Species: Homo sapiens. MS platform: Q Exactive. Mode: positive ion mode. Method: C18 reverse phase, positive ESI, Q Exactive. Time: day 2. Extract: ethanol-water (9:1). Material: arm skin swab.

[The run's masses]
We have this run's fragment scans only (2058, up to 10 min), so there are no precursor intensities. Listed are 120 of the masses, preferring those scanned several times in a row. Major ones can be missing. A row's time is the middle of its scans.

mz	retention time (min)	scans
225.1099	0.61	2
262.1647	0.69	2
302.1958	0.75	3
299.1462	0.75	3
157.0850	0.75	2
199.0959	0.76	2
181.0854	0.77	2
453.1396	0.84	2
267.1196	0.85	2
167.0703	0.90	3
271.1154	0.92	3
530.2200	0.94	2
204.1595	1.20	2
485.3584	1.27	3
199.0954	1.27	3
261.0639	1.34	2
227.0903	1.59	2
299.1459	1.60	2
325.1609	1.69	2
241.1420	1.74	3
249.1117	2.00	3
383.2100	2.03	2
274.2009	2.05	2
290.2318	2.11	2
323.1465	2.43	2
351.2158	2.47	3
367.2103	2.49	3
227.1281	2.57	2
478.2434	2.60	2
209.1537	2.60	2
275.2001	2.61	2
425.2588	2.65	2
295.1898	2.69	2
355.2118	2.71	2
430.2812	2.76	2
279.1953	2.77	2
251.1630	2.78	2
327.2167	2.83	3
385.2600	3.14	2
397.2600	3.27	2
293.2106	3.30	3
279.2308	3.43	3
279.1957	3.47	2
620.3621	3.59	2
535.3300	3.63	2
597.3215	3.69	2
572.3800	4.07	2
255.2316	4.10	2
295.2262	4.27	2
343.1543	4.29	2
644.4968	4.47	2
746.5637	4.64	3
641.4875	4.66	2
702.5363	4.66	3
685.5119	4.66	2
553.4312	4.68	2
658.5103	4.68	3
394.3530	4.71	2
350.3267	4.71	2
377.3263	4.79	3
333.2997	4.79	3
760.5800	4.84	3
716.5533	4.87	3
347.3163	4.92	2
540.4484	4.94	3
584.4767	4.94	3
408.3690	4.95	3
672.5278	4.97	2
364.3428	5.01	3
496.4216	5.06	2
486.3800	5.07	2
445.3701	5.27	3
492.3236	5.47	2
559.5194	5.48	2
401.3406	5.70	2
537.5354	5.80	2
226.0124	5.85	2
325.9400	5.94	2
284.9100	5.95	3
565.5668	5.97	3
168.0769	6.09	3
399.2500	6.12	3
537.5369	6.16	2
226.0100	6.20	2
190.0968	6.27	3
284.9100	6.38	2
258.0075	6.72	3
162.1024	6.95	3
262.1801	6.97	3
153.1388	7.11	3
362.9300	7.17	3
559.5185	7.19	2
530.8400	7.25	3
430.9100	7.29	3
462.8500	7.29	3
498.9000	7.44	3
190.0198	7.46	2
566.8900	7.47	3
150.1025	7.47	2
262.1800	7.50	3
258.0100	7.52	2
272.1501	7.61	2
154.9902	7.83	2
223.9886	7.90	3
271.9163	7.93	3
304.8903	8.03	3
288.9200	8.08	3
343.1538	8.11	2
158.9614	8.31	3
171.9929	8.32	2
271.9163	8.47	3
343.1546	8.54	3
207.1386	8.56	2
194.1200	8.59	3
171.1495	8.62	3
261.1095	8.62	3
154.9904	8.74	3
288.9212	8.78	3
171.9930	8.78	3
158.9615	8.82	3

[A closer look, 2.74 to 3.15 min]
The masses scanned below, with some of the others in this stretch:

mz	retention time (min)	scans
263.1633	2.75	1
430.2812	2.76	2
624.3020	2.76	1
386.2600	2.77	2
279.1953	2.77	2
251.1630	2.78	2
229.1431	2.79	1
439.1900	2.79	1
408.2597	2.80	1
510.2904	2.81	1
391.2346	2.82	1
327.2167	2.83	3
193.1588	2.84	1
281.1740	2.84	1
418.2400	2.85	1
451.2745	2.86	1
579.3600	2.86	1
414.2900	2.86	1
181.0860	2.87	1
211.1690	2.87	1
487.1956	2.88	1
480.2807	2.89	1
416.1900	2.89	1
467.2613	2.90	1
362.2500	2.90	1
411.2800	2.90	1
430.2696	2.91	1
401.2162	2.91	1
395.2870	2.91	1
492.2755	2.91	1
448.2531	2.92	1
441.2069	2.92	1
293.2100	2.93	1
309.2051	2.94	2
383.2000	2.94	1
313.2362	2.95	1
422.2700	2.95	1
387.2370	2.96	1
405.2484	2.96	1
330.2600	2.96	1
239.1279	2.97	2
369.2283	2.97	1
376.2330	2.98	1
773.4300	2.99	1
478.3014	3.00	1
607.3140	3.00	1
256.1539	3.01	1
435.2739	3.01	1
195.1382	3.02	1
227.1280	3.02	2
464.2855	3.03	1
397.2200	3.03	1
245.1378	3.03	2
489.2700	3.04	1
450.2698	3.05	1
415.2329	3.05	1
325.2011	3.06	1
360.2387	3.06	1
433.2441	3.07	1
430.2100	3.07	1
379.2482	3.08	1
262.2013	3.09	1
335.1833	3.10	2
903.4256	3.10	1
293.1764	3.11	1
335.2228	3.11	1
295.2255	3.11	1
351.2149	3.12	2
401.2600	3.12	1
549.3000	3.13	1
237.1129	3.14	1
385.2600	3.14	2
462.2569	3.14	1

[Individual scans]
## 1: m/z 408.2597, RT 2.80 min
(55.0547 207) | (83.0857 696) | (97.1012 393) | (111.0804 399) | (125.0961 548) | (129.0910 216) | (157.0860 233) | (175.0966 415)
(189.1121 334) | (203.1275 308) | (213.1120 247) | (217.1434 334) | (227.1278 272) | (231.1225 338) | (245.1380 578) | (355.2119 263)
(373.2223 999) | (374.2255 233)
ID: C19H38NO8+; most likely C19H34O8 as [M+NH4]+. No structure assigned. (p = 0.99).
Assigned peaks:
  373.2223 C19H33O7+ (H2O + NH3 lost)
  355.2119 C19H31O6+ (2 H2O + NH3 lost)
  245.1380 C12H21O5+
  231.1225 C11H19O5+
  217.1434 C11H21O4+
  213.1120 C11H17O4+
  203.1275 C10H19O4+
  189.1121 C9H17O4+
  175.0966 C8H15O4+
  157.0860 C8H13O3+
  129.0910 C7H13O2+
  111.0804 C7H11O+
  97.1012 C7H13+
  83.0857 C6H11+
  55.0547 C4H7+

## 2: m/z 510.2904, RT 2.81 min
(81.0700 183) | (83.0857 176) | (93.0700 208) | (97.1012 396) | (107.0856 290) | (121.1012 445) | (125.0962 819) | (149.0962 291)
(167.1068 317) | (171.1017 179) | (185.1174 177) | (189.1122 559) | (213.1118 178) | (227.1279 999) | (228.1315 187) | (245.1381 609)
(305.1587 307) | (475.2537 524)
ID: C23H44NO11+; most likely C23H40O11 as [M+NH4]+. No structure assigned. (p = 1.00).
Assigned peaks:
  475.2537 C23H39O10+ (H2O + NH3 lost)
  305.1587 C14H25O7+
  245.1381 C12H21O5+
  227.1279 C12H19O4+
  213.1118 C11H17O4+
  189.1122 C9H17O4+
  185.1174 C10H17O3+
  171.1017 C9H15O3+
  167.1068 C10H15O2+
  149.0962 C10H13O+
  107.0856 C8H11+
  97.1012 C7H13+
  93.0700 C7H9+
  83.0857 C6H11+
  81.0700 C6H9+

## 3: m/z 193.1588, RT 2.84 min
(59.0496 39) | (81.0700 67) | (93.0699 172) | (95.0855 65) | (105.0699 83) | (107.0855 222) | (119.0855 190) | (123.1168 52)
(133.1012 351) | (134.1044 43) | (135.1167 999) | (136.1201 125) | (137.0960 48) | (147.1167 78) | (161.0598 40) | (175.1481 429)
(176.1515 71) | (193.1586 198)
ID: The ion is C13H21O+. (p = 1.00).
Assigned peaks:
  193.1586 precursor
  175.1481 C13H19+ (H2O lost)
  147.1167 C11H15+ (C2H6O lost)
  137.0960 C9H13O+ (C4H8 lost)
  135.1167 C10H15+ (C3H6O lost)
  133.1012 C10H13+ (C3H8O lost)
  123.1168 C9H15+ (C4H6O lost)
  119.0855 C9H11+ (C4H10O lost)
  107.0855 C8H11+ (C5H10O lost)
  105.0699 C8H9+ (C5H12O lost)
  95.0855 C7H11+ (C6H10O lost)
  93.0699 C7H9+
  81.0700 C6H9+

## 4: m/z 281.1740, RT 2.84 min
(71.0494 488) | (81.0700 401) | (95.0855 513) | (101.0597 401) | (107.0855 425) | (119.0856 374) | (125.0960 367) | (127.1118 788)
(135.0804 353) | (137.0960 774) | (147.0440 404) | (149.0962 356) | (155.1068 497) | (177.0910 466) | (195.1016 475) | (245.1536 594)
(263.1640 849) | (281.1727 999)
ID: The ion is C16H25O4+. (p = 1.00).
Assigned peaks:
  281.1727 precursor
  263.1640 C16H23O3+ (H2O lost)
  245.1536 C16H21O2+ (2 H2O lost)
  195.1016 C11H15O3+ (C5H10O lost)
  177.0910 C11H13O2+
  155.1068 C9H15O2+
  149.0962 C10H13O+
  147.0440 C9H7O2+
  137.0960 C9H13O+
  135.0804 C9H11O+
  127.1118 C8H15O+
  119.0856 C9H11+
  107.0855 C8H11+
  101.0597 C5H9O2+
  95.0855 C7H11+
  81.0700 C6H9+
  71.0494 C4H7O+

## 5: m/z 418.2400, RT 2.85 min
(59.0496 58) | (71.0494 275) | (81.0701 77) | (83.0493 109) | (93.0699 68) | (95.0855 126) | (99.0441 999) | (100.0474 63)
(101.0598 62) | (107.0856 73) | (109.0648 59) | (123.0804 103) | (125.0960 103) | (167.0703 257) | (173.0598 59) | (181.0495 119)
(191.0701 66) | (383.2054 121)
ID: C20H36NO8+; most likely C20H32O8 as [M+NH4]+. No structure assigned. (p = 0.92).
Assigned peaks:
  383.2054 C20H31O7+ (H2O + NH3 lost)
  191.0701 C11H11O3+
  181.0495 C9H9O4+
  173.0598 C11H9O2+
  167.0703 C9H11O3+
  109.0648 C7H9O+
  107.0856 C8H11+
  101.0598 C5H9O2+
  99.0441 C5H7O2+
  95.0855 C7H11+
  93.0699 C7H9+
  83.0493 C5H7O+
  81.0701 C6H9+
  71.0494 C4H7O+
  59.0496 C3H7O+

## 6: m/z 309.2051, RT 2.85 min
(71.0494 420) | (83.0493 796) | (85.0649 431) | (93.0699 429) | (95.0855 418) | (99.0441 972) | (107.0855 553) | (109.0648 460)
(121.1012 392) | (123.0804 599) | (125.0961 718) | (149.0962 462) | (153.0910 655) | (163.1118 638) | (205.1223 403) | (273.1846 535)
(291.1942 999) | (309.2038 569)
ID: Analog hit: FA 18:3;O2 | [M+H-H2O]+ | delta +15.9949 | +O. Ion formula C18H29O4+. Treat the relationship as a lead only.
Assigned peaks:
  309.2038 precursor
  291.1942 C18H27O3+ (H2O lost)
  205.1223 C13H17O2+
  163.1118 C11H15O+
  153.0910 C9H13O2+
  149.0962 C10H13O+
  109.0648 C7H9O+
  107.0855 C8H11+
  99.0441 C5H7O2+
  95.0855 C7H11+
  93.0699 C7H9+
  85.0649 C5H9O+
  83.0493 C5H7O+
  71.0494 C4H7O+

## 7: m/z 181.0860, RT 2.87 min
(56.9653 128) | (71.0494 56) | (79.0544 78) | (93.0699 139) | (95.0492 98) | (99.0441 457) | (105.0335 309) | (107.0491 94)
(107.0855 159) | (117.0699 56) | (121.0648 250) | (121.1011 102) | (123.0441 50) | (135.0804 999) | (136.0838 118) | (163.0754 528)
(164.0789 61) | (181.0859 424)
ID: The ion is C10H13O3+. (p = 1.00).
Assigned peaks:
  181.0859 precursor
  163.0754 C10H11O2+ (H2O lost)
  135.0804 C9H11O+ (CH2O2 lost)
  123.0441 C7H7O2+ (C3H6O lost)
  121.0648 C8H9O+ (C2H4O2 lost)
  117.0699 C9H9+ (CH2O2 + H2O lost)
  107.0855 C8H11+ (C2H2O3 lost)
  107.0491 C7H7O+ (C3H6O2 lost)
  105.0335 C7H5O+ (C3H8O2 lost)
  99.0441 C5H7O2+ (C5H6O lost)
  95.0492 C6H7O+ (C4H6O2 lost)
  93.0699 C7H9+ (C3H4O3 lost)
  79.0544 C6H7+
  71.0494 C4H7O+

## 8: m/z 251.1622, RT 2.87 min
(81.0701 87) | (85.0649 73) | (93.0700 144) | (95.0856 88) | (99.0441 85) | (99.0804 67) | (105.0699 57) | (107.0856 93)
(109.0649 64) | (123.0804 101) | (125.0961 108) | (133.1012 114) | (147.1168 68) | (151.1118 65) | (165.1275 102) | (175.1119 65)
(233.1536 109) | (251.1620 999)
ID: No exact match. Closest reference: Dihydroartemisinin, CC1CCC2C(C)C(O)OC3OC4(C)CCC1C32OO4 ([M+H-2H2O]+ 249.1485), shifted by +2.0157 (+H2). That gives C15H23O3+. The scaffold is a hypothesis.
Assigned peaks:
  251.1620 precursor
  233.1536 C15H21O2+ (H2O lost)
  175.1119 C12H15O+ (C3H8O2 lost)
  165.1275 C11H17O+ (C4H6O2 lost)
  151.1118 C10H15O+
  147.1168 C11H15+
  133.1012 C10H13+
  109.0649 C7H9O+
  107.0856 C8H11+
  105.0699 C8H9+
  99.0804 C6H11O+
  95.0856 C7H11+
  93.0700 C7H9+
  85.0649 C5H9O+
  81.0701 C6H9+

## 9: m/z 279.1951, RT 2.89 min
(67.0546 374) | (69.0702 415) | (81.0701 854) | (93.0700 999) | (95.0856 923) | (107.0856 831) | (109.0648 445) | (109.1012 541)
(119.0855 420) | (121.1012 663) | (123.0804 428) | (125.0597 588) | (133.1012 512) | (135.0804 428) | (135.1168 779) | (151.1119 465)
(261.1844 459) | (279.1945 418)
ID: C17H27O3+; most likely C17H26O3 as [M+H]+. No structure assigned. (p = 0.89).
Assigned peaks:
  279.1945 precursor
  261.1844 C17H25O2+ (H2O lost)
  151.1119 C10H15O+
  135.1168 C10H15+
  135.0804 C9H11O+
  133.1012 C10H13+
  125.0597 C7H9O2+
  119.0855 C9H11+
  109.1012 C8H13+
  109.0648 C7H9O+
  107.0856 C8H11+
  95.0856 C7H11+
  93.0700 C7H9+
  81.0701 C6H9+
  69.0702 C5H9+
  67.0546 C5H7+

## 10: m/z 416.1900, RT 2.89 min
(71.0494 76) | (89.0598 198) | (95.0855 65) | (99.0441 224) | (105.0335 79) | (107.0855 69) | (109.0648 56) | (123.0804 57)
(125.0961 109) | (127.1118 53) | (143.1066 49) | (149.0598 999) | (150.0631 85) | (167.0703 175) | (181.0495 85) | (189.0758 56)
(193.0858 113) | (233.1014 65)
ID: C19H30NO9+; most likely C19H26O9 as [M+NH4]+. No structure assigned. (p = 0.94). Likely class: Benzene and substituted derivatives.
Assigned peaks:
  233.1014 C10H17O6+
  193.0858 C11H13O3+
  189.0758 C8H13O5+
  181.0495 C9H9O4+
  167.0703 C9H11O3+
  149.0598 C9H9O2+
  143.1066 C8H15O2+
  127.1118 C8H15O+
  109.0648 C7H9O+
  107.0855 C8H11+
  105.0335 C7H5O+
  99.0441 C5H7O2+
  95.0855 C7H11+
  89.0598 C4H9O2+
  71.0494 C4H7O+
Possible structures for C19H26O9 [M+NH4]+ (probability):
  O=C(CCC(=O)OCCOCCOC(=O)c1ccccc1)OCCOCCO (in silico): 11%
  not listed: 89%

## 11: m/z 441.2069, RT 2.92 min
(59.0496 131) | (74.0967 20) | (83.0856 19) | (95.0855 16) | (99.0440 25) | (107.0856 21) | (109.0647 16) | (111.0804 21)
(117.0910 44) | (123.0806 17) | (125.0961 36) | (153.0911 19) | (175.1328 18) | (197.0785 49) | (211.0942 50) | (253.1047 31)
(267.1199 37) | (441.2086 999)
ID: C20H34NaO9+; most likely C20H34O9 as [M+Na]+. No structure assigned. (p = 0.95).
Assigned peaks:
  441.2086 precursor
  267.1199 C12H20NaO5+
  253.1047 C11H18NaO5+
  211.0942 C9H16NaO4+
  197.0785 C8H14NaO4+
  175.1328 C9H19O3+
  153.0911 C9H13O2+
  117.0910 C6H13O2+
  111.0804 C7H11O+
  109.0647 C7H9O+
  107.0856 C8H11+
  99.0440 C5H7O2+
  95.0855 C7H11+
  83.0856 C6H11+
  59.0496 C3H7O+

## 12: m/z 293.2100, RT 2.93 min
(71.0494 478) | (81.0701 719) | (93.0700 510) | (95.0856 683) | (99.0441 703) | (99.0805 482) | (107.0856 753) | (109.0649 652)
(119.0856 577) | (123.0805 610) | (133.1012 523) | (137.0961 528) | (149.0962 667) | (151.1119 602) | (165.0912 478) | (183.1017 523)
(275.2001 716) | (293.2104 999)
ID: The ion is C18H29O3+. (p = 1.00).
Assigned peaks:
  293.2104 precursor
  275.2001 C18H27O2+ (H2O lost)
  183.1017 C10H15O3+
  165.0912 C10H13O2+
  151.1119 C10H15O+
  149.0962 C10H13O+
  137.0961 C9H13O+
  133.1012 C10H13+
  119.0856 C9H11+
  109.0649 C7H9O+
  107.0856 C8H11+
  99.0805 C6H11O+
  99.0441 C5H7O2+
  95.0856 C7H11+
  93.0700 C7H9+
  81.0701 C6H9+
  71.0494 C4H7O+

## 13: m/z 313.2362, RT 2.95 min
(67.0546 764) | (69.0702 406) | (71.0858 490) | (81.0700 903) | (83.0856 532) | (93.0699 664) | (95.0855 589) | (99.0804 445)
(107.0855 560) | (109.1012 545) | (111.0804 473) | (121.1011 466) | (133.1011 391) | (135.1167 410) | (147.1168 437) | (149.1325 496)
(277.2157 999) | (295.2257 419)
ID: The ion is C18H33O4+. (p = 1.00).
Assigned peaks:
  295.2257 C18H31O3+ (H2O lost)
  277.2157 C18H29O2+ (2 H2O lost)
  149.1325 C11H17+
  147.1168 C11H15+
  135.1167 C10H15+
  133.1011 C10H13+
  111.0804 C7H11O+
  109.1012 C8H13+
  107.0855 C8H11+
  99.0804 C6H11O+
  95.0855 C7H11+
  93.0699 C7H9+
  83.0856 C6H11+
  81.0700 C6H9+
  71.0858 C5H11+
  69.0702 C5H9+
  67.0546 C5H7+

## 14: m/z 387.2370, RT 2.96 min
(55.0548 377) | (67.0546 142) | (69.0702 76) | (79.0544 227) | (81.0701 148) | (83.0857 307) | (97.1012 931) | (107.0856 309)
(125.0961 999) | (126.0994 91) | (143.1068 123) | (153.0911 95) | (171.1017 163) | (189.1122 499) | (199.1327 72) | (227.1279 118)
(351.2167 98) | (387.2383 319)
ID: The ion is C20H35O7+. (p = 1.00).
Assigned peaks:
  387.2383 precursor
  351.2167 C20H31O5+ (2 H2O lost)
  227.1279 C12H19O4+
  199.1327 C11H19O3+
  189.1122 C9H17O4+
  171.1017 C9H15O3+
  153.0911 C9H13O2+
  143.1068 C8H15O2+
  107.0856 C8H11+
  97.1012 C7H13+
  83.0857 C6H11+
  81.0701 C6H9+
  79.0544 C6H7+
  69.0702 C5H9+
  67.0546 C5H7+
  55.0548 C4H7+

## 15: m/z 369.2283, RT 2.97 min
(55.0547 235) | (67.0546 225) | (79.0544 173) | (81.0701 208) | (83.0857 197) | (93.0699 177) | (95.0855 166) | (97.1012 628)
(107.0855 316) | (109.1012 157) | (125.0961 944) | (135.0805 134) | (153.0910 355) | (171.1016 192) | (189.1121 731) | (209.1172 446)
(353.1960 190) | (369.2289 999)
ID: The ion is C20H33O6+. (p = 1.00).
Assigned peaks:
  369.2289 precursor
  353.1960 C19H29O6+ (CH4 lost)
  209.1172 C12H17O3+
  189.1121 C9H17O4+
  171.1016 C9H15O3+
  153.0910 C9H13O2+
  135.0805 C9H11O+
  109.1012 C8H13+
  107.0855 C8H11+
  97.1012 C7H13+
  95.0855 C7H11+
  93.0699 C7H9+
  83.0857 C6H11+
  81.0701 C6H9+
  79.0544 C6H7+
  67.0546 C5H7+
  55.0547 C4H7+

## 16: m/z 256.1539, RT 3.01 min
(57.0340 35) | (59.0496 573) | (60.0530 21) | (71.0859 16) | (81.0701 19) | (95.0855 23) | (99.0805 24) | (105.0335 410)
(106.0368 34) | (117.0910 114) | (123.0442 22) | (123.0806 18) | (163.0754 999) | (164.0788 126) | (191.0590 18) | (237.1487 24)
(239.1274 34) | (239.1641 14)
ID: C13H22NO4+; most likely C13H18O4 as [M+NH4]+. No structure assigned. (p = 0.99). Likely class: Benzene and substituted derivatives.
Assigned peaks:
  163.0754 C10H11O2+
  117.0910 C6H13O2+
  105.0335 C7H5O+
  59.0496 C3H7O+
Possible structures for C13H18O4 [M+NH4]+ (probability):
  1-(2-hydroxypropoxy)propan-2-yl benzoate, CC(O)COCC(C)OC(=O)c1ccccc1: 13%
  1-(1-hydroxypropan-2-yloxy)propan-2-yl benzoate, CC(CO)OCC(C)OC(=O)c1ccccc1: 10%
  2-(2-hydroxypropoxy)propyl benzoate, CC(O)COC(C)COC(=O)c1ccccc1: 4%
  2-(1-hydroxypropan-2-yloxy)propyl benzoate, CC(CO)OC(C)COC(=O)c1ccccc1: 3%
  not listed: 70%

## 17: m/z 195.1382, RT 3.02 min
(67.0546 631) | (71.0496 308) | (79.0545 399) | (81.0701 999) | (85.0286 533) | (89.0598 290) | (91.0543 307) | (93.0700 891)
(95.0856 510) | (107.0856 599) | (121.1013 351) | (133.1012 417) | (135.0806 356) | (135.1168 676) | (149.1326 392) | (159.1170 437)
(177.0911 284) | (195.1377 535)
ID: The ion is C12H19O2+. (p = 1.00).
Assigned peaks:
  195.1377 precursor
  159.1170 C12H15+ (2 H2O lost)
  149.1326 C11H17+ (CH2O2 lost)
  135.1168 C10H15+ (C2H4O2 lost)
  135.0806 C9H11O+ (C3H8O lost)
  133.1012 C10H13+ (C2H6O2 lost)
  107.0856 C8H11+ (C4H8O2 lost)
  95.0856 C7H11+
  93.0700 C7H9+
  91.0543 C7H7+
  85.0286 C4H5O2+
  81.0701 C6H9+
  79.0545 C6H7+
  71.0496 C4H7O+
  67.0546 C5H7+

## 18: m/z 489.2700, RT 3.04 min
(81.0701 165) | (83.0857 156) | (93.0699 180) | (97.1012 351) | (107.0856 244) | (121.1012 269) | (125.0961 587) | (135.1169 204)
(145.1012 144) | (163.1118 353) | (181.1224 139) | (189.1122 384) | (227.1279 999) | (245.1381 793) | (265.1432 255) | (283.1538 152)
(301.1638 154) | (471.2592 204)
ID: The ion is C24H41O10+. (p = 0.98).
Assigned peaks:
  471.2592 C24H39O9+ (H2O lost)
  301.1638 C15H25O6+
  283.1538 C15H23O5+
  265.1432 C15H21O4+
  245.1381 C12H21O5+
  227.1279 C12H19O4+
  189.1122 C9H17O4+
  181.1224 C11H17O2+
  163.1118 C11H15O+
  145.1012 C11H13+
  135.1169 C10H15+
  107.0856 C8H11+
  97.1012 C7H13+
  93.0699 C7H9+
  83.0857 C6H11+
  81.0701 C6H9+

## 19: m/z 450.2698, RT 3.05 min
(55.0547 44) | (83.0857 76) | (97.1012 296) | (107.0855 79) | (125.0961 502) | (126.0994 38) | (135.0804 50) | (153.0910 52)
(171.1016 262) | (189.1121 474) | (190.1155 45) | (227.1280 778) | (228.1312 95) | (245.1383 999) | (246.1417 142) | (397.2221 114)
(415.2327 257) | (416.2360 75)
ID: Ion formula probably C21H40NO9+.
Assigned peaks:
  415.2327 C21H35O8+ (H2O + NH3 lost)
  397.2221 C21H33O7+ (2 H2O + NH3 lost)
  245.1383 C12H21O5+
  227.1280 C12H19O4+
  189.1121 C9H17O4+
  171.1016 C9H15O3+
  153.0910 C9H13O2+
  135.0804 C9H11O+
  107.0855 C8H11+
  97.1012 C7H13+
  83.0857 C6H11+
  55.0547 C4H7+

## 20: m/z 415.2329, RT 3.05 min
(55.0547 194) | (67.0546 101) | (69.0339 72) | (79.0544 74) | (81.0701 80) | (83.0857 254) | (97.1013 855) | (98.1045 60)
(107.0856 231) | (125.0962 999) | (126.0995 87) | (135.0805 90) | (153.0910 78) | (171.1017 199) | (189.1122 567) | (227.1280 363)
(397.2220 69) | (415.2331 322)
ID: The ion is C21H35O8+. (p = 0.94).
Assigned peaks:
  415.2331 precursor
  397.2220 C21H33O7+ (H2O lost)
  227.1280 C12H19O4+
  189.1122 C9H17O4+
  171.1017 C9H15O3+
  153.0910 C9H13O2+
  135.0805 C9H11O+
  107.0856 C8H11+
  97.1013 C7H13+
  83.0857 C6H11+
  81.0701 C6H9+
  79.0544 C6H7+
  69.0339 C4H5O+
  67.0546 C5H7+
  55.0547 C4H7+

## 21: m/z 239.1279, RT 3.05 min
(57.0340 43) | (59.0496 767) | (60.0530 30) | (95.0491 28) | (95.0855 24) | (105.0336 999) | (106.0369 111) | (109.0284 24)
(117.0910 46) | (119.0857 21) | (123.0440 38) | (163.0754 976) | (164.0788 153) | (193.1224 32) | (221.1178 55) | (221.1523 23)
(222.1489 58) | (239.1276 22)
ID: C13H19O4+; most likely C13H18O4 as [M+H]+. No structure assigned. (p = 0.99). Likely class: Benzene and substituted derivatives.
Assigned peaks:
  239.1276 precursor
  221.1178 C13H17O3+ (H2O lost)
  163.0754 C10H11O2+ (C3H8O2 lost)
  117.0910 C6H13O2+
  105.0336 C7H5O+
  59.0496 C3H7O+
  57.0340 C3H5O+
Possible structures for C13H18O4 [M+H]+ (probability):
  1-(2-hydroxypropoxy)propan-2-yl benzoate, CC(O)COCC(C)OC(=O)c1ccccc1: 10%
  not listed: 90%

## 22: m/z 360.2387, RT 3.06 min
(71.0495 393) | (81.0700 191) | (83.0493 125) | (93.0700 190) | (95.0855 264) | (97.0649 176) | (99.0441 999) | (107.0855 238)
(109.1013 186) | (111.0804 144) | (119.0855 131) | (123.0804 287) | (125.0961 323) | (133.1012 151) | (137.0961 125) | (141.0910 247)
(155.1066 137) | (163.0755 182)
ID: C18H34NO6+; most likely C18H30O6 as [M+NH4]+. No structure assigned. (p = 0.98).
Assigned peaks:
  163.0755 C10H11O2+
  155.1066 C9H15O2+
  141.0910 C8H13O2+
  137.0961 C9H13O+
  133.1012 C10H13+
  119.0855 C9H11+
  111.0804 C7H11O+
  109.1013 C8H13+
  107.0855 C8H11+
  99.0441 C5H7O2+
  97.0649 C6H9O+
  95.0855 C7H11+
  93.0700 C7H9+
  83.0493 C5H7O+
  81.0700 C6H9+
  71.0495 C4H7O+

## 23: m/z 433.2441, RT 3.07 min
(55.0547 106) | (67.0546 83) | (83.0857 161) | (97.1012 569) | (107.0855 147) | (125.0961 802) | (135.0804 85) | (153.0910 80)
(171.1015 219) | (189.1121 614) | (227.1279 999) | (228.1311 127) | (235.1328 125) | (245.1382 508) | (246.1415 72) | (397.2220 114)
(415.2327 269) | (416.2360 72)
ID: Ion formula probably C21H37O9+.
Assigned peaks:
  415.2327 C21H35O8+ (H2O lost)
  397.2220 C21H33O7+ (2 H2O lost)
  245.1382 C12H21O5+
  235.1328 C14H19O3+
  227.1279 C12H19O4+
  189.1121 C9H17O4+
  171.1015 C9H15O3+
  153.0910 C9H13O2+
  135.0804 C9H11O+
  107.0855 C8H11+
  97.1012 C7H13+
  83.0857 C6H11+
  67.0546 C5H7+
  55.0547 C4H7+

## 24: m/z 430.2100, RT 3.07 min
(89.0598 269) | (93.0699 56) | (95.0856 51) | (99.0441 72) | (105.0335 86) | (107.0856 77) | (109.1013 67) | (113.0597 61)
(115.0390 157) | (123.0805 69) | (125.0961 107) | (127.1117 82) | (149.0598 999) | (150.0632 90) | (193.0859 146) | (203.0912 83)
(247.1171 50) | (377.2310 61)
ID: C20H32NO9+; most likely C20H28O9 as [M+NH4]+. No structure assigned. (p = 0.94). Likely class: Benzene and substituted derivatives.
Assigned peaks:
  247.1171 C11H19O6+
  203.0912 C9H15O5+
  193.0859 C11H13O3+
  149.0598 C9H9O2+
  127.1117 C8H15O+
  115.0390 C5H7O3+
  113.0597 C6H9O2+
  109.1013 C8H13+
  107.0856 C8H11+
  105.0335 C7H5O+
  99.0441 C5H7O2+
  95.0856 C7H11+
  93.0699 C7H9+
  89.0598 C4H9O2+
Possible structures for C20H28O9 [M+NH4]+ (probability):
  O=C(CCCC(=O)OCCOCCOC(=O)c1ccccc1)OCCOCCO (in silico): 13%
  not listed: 87%

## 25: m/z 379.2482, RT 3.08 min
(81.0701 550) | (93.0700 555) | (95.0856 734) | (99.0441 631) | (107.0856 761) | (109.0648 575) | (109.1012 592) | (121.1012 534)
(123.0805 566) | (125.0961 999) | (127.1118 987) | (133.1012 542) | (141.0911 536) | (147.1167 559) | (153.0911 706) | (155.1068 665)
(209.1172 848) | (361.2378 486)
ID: C22H35O5+; most likely C22H34O5 as [M+H]+. No structure assigned. (p = 0.82).
Assigned peaks:
  361.2378 C22H33O4+ (H2O lost)
  209.1172 C12H17O3+
  155.1068 C9H15O2+
  153.0911 C9H13O2+
  147.1167 C11H15+
  141.0911 C8H13O2+
  133.1012 C10H13+
  127.1118 C8H15O+
  109.1012 C8H13+
  109.0648 C7H9O+
  107.0856 C8H11+
  99.0441 C5H7O2+
  95.0856 C7H11+
  93.0700 C7H9+
  81.0701 C6H9+

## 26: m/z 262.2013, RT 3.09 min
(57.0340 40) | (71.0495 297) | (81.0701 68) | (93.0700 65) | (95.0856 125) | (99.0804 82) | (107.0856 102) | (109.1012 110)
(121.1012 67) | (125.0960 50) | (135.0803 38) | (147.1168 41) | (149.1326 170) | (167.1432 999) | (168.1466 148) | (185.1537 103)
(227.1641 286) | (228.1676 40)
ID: C13H28NO4+; most likely C13H24O4 as [M+NH4]+. No structure assigned. (p = 0.93).
Assigned peaks:
  227.1641 C13H23O3+ (H2O + NH3 lost)
  185.1537 C11H21O2+ (C2H7NO2 lost)
  167.1432 C11H19O+
  149.1326 C11H17+
  147.1168 C11H15+
  109.1012 C8H13+
  107.0856 C8H11+
  99.0804 C6H11O+
  95.0856 C7H11+
  93.0700 C7H9+
  81.0701 C6H9+
  71.0495 C4H7O+
  57.0340 C3H5O+

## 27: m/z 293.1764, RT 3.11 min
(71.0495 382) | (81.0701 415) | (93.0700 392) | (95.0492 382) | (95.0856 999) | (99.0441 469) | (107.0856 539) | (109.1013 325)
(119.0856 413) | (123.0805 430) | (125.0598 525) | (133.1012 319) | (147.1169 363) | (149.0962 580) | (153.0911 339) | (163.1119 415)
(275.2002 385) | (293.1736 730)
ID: The ion is C17H25O4+. (p = 0.99).
Assigned peaks:
  293.1736 precursor
  163.1119 C11H15O+
  153.0911 C9H13O2+
  149.0962 C10H13O+
  147.1169 C11H15+
  133.1012 C10H13+
  125.0598 C7H9O2+
  119.0856 C9H11+
  109.1013 C8H13+
  107.0856 C8H11+
  99.0441 C5H7O2+
  95.0856 C7H11+
  95.0492 C6H7O+
  93.0700 C7H9+
  81.0701 C6H9+
  71.0495 C4H7O+

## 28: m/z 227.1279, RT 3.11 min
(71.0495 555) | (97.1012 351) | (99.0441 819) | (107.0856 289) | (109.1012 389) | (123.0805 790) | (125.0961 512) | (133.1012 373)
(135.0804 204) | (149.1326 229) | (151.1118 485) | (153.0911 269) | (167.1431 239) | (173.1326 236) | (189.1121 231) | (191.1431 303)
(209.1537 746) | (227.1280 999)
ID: The ion is C12H19O4+. (p = 0.98).
Assigned peaks:
  227.1280 precursor
  189.1121 C9H17O4+ (C3H2 lost)
  153.0911 C9H13O2+ (C3H6O2 lost)
  151.1118 C10H15O+ (C2H4O3 lost)
  149.1326 C11H17+ (CH2O4 lost)
  135.0804 C9H11O+ (C3H8O3 lost)
  133.1012 C10H13+ (C2H6O4 lost)
  109.1012 C8H13+
  107.0856 C8H11+
  99.0441 C5H7O2+
  97.1012 C7H13+
  71.0495 C4H7O+

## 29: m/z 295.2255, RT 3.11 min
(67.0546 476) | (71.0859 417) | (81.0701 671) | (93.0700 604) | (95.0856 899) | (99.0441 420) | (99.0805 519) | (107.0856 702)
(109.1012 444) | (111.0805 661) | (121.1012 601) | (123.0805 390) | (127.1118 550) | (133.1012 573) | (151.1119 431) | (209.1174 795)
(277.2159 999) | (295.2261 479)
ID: The ion is C18H31O3+. (p = 1.00).
Assigned peaks:
  295.2261 precursor
  277.2159 C18H29O2+ (H2O lost)
  209.1174 C12H17O3+ (C6H14 lost)
  151.1119 C10H15O+
  133.1012 C10H13+
  127.1118 C8H15O+
  111.0805 C7H11O+
  109.1012 C8H13+
  107.0856 C8H11+
  99.0805 C6H11O+
  99.0441 C5H7O2+
  95.0856 C7H11+
  93.0700 C7H9+
  81.0701 C6H9+
  71.0859 C5H11+
  67.0546 C5H7+

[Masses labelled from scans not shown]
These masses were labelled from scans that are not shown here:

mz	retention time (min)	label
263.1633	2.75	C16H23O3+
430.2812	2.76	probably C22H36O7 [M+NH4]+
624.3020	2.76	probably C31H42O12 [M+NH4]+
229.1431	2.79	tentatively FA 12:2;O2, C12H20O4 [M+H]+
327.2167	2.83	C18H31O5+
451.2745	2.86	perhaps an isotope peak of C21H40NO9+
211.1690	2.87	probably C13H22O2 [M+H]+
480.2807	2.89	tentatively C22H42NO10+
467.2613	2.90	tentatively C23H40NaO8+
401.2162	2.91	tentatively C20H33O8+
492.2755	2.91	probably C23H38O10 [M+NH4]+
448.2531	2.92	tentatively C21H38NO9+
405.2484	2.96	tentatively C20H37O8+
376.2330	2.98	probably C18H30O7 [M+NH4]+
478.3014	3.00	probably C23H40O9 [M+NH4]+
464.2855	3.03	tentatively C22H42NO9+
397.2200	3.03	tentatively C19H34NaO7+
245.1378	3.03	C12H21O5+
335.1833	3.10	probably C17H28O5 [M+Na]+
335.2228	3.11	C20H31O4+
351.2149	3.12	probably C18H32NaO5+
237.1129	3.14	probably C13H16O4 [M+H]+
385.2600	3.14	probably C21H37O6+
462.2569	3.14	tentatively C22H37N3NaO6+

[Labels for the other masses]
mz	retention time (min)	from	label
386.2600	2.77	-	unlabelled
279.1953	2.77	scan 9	probably C17H26O3 [M+H]+
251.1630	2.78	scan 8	C15H23O3+
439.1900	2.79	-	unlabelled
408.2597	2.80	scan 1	probably C19H34O8 [M+NH4]+
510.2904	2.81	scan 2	probably C23H40O11 [M+NH4]+
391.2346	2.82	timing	probably [M+H]+ of the molecule that gives 408.2597 (C19H34O8)
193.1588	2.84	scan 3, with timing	probably [M+H-H2O]+ of the molecule that gives 211.1690 (C13H22O2)
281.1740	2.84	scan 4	C16H25O4+
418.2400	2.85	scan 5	probably C20H32O8 [M+NH4]+
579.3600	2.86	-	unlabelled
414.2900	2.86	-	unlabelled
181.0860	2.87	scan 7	C10H13O3+
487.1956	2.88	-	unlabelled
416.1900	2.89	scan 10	probably C19H26O9 [M+NH4]+
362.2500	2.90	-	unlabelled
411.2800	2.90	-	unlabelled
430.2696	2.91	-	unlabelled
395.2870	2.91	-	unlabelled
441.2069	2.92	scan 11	probably C20H34O9 [M+Na]+
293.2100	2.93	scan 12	C18H29O3+
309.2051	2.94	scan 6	C18H29O4+
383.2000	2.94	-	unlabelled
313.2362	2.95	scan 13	C18H33O4+
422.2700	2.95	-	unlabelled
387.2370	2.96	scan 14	C20H35O7+
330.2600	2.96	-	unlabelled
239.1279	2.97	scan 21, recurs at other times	probably C13H18O4 [M+H]+ (perhaps background, or a peak's tail)
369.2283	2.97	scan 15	C20H33O6+
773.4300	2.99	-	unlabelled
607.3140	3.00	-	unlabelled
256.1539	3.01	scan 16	probably C13H18O4 [M+NH4]+
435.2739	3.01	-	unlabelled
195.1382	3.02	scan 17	C12H19O2+
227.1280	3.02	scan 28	C12H19O4+
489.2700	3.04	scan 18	C24H41O10+
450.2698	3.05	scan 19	tentatively C21H40NO9+
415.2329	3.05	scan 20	C21H35O8+
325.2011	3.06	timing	probably [M+H-H2O]+ of the molecule that gives 360.2387 (C18H30O6)
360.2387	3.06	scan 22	probably C18H30O6 [M+NH4]+
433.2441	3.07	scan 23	tentatively C21H37O9+
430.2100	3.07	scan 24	probably C20H28O9 [M+NH4]+
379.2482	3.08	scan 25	probably C22H34O5 [M+H]+
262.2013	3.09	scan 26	probably C13H24O4 [M+NH4]+
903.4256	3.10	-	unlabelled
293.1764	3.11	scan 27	C17H25O4+
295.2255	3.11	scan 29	C18H31O3+
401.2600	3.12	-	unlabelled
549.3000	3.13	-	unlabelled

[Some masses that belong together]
- At 2.80 min, 2 masses probably come from one molecule, C19H34O8: 408.2597 [M+NH4]+ and 391.2346 [M+H]+.
- At 2.87 min, 2 masses probably come from one molecule, C13H22O2: 211.1690 [M+H]+ and 193.1588 [M+H-H2O]+.
- At 3.06 min, 2 masses probably come from one molecule, C18H30O6: 360.2387 [M+NH4]+ and 325.2011 [M+H-H2O]+.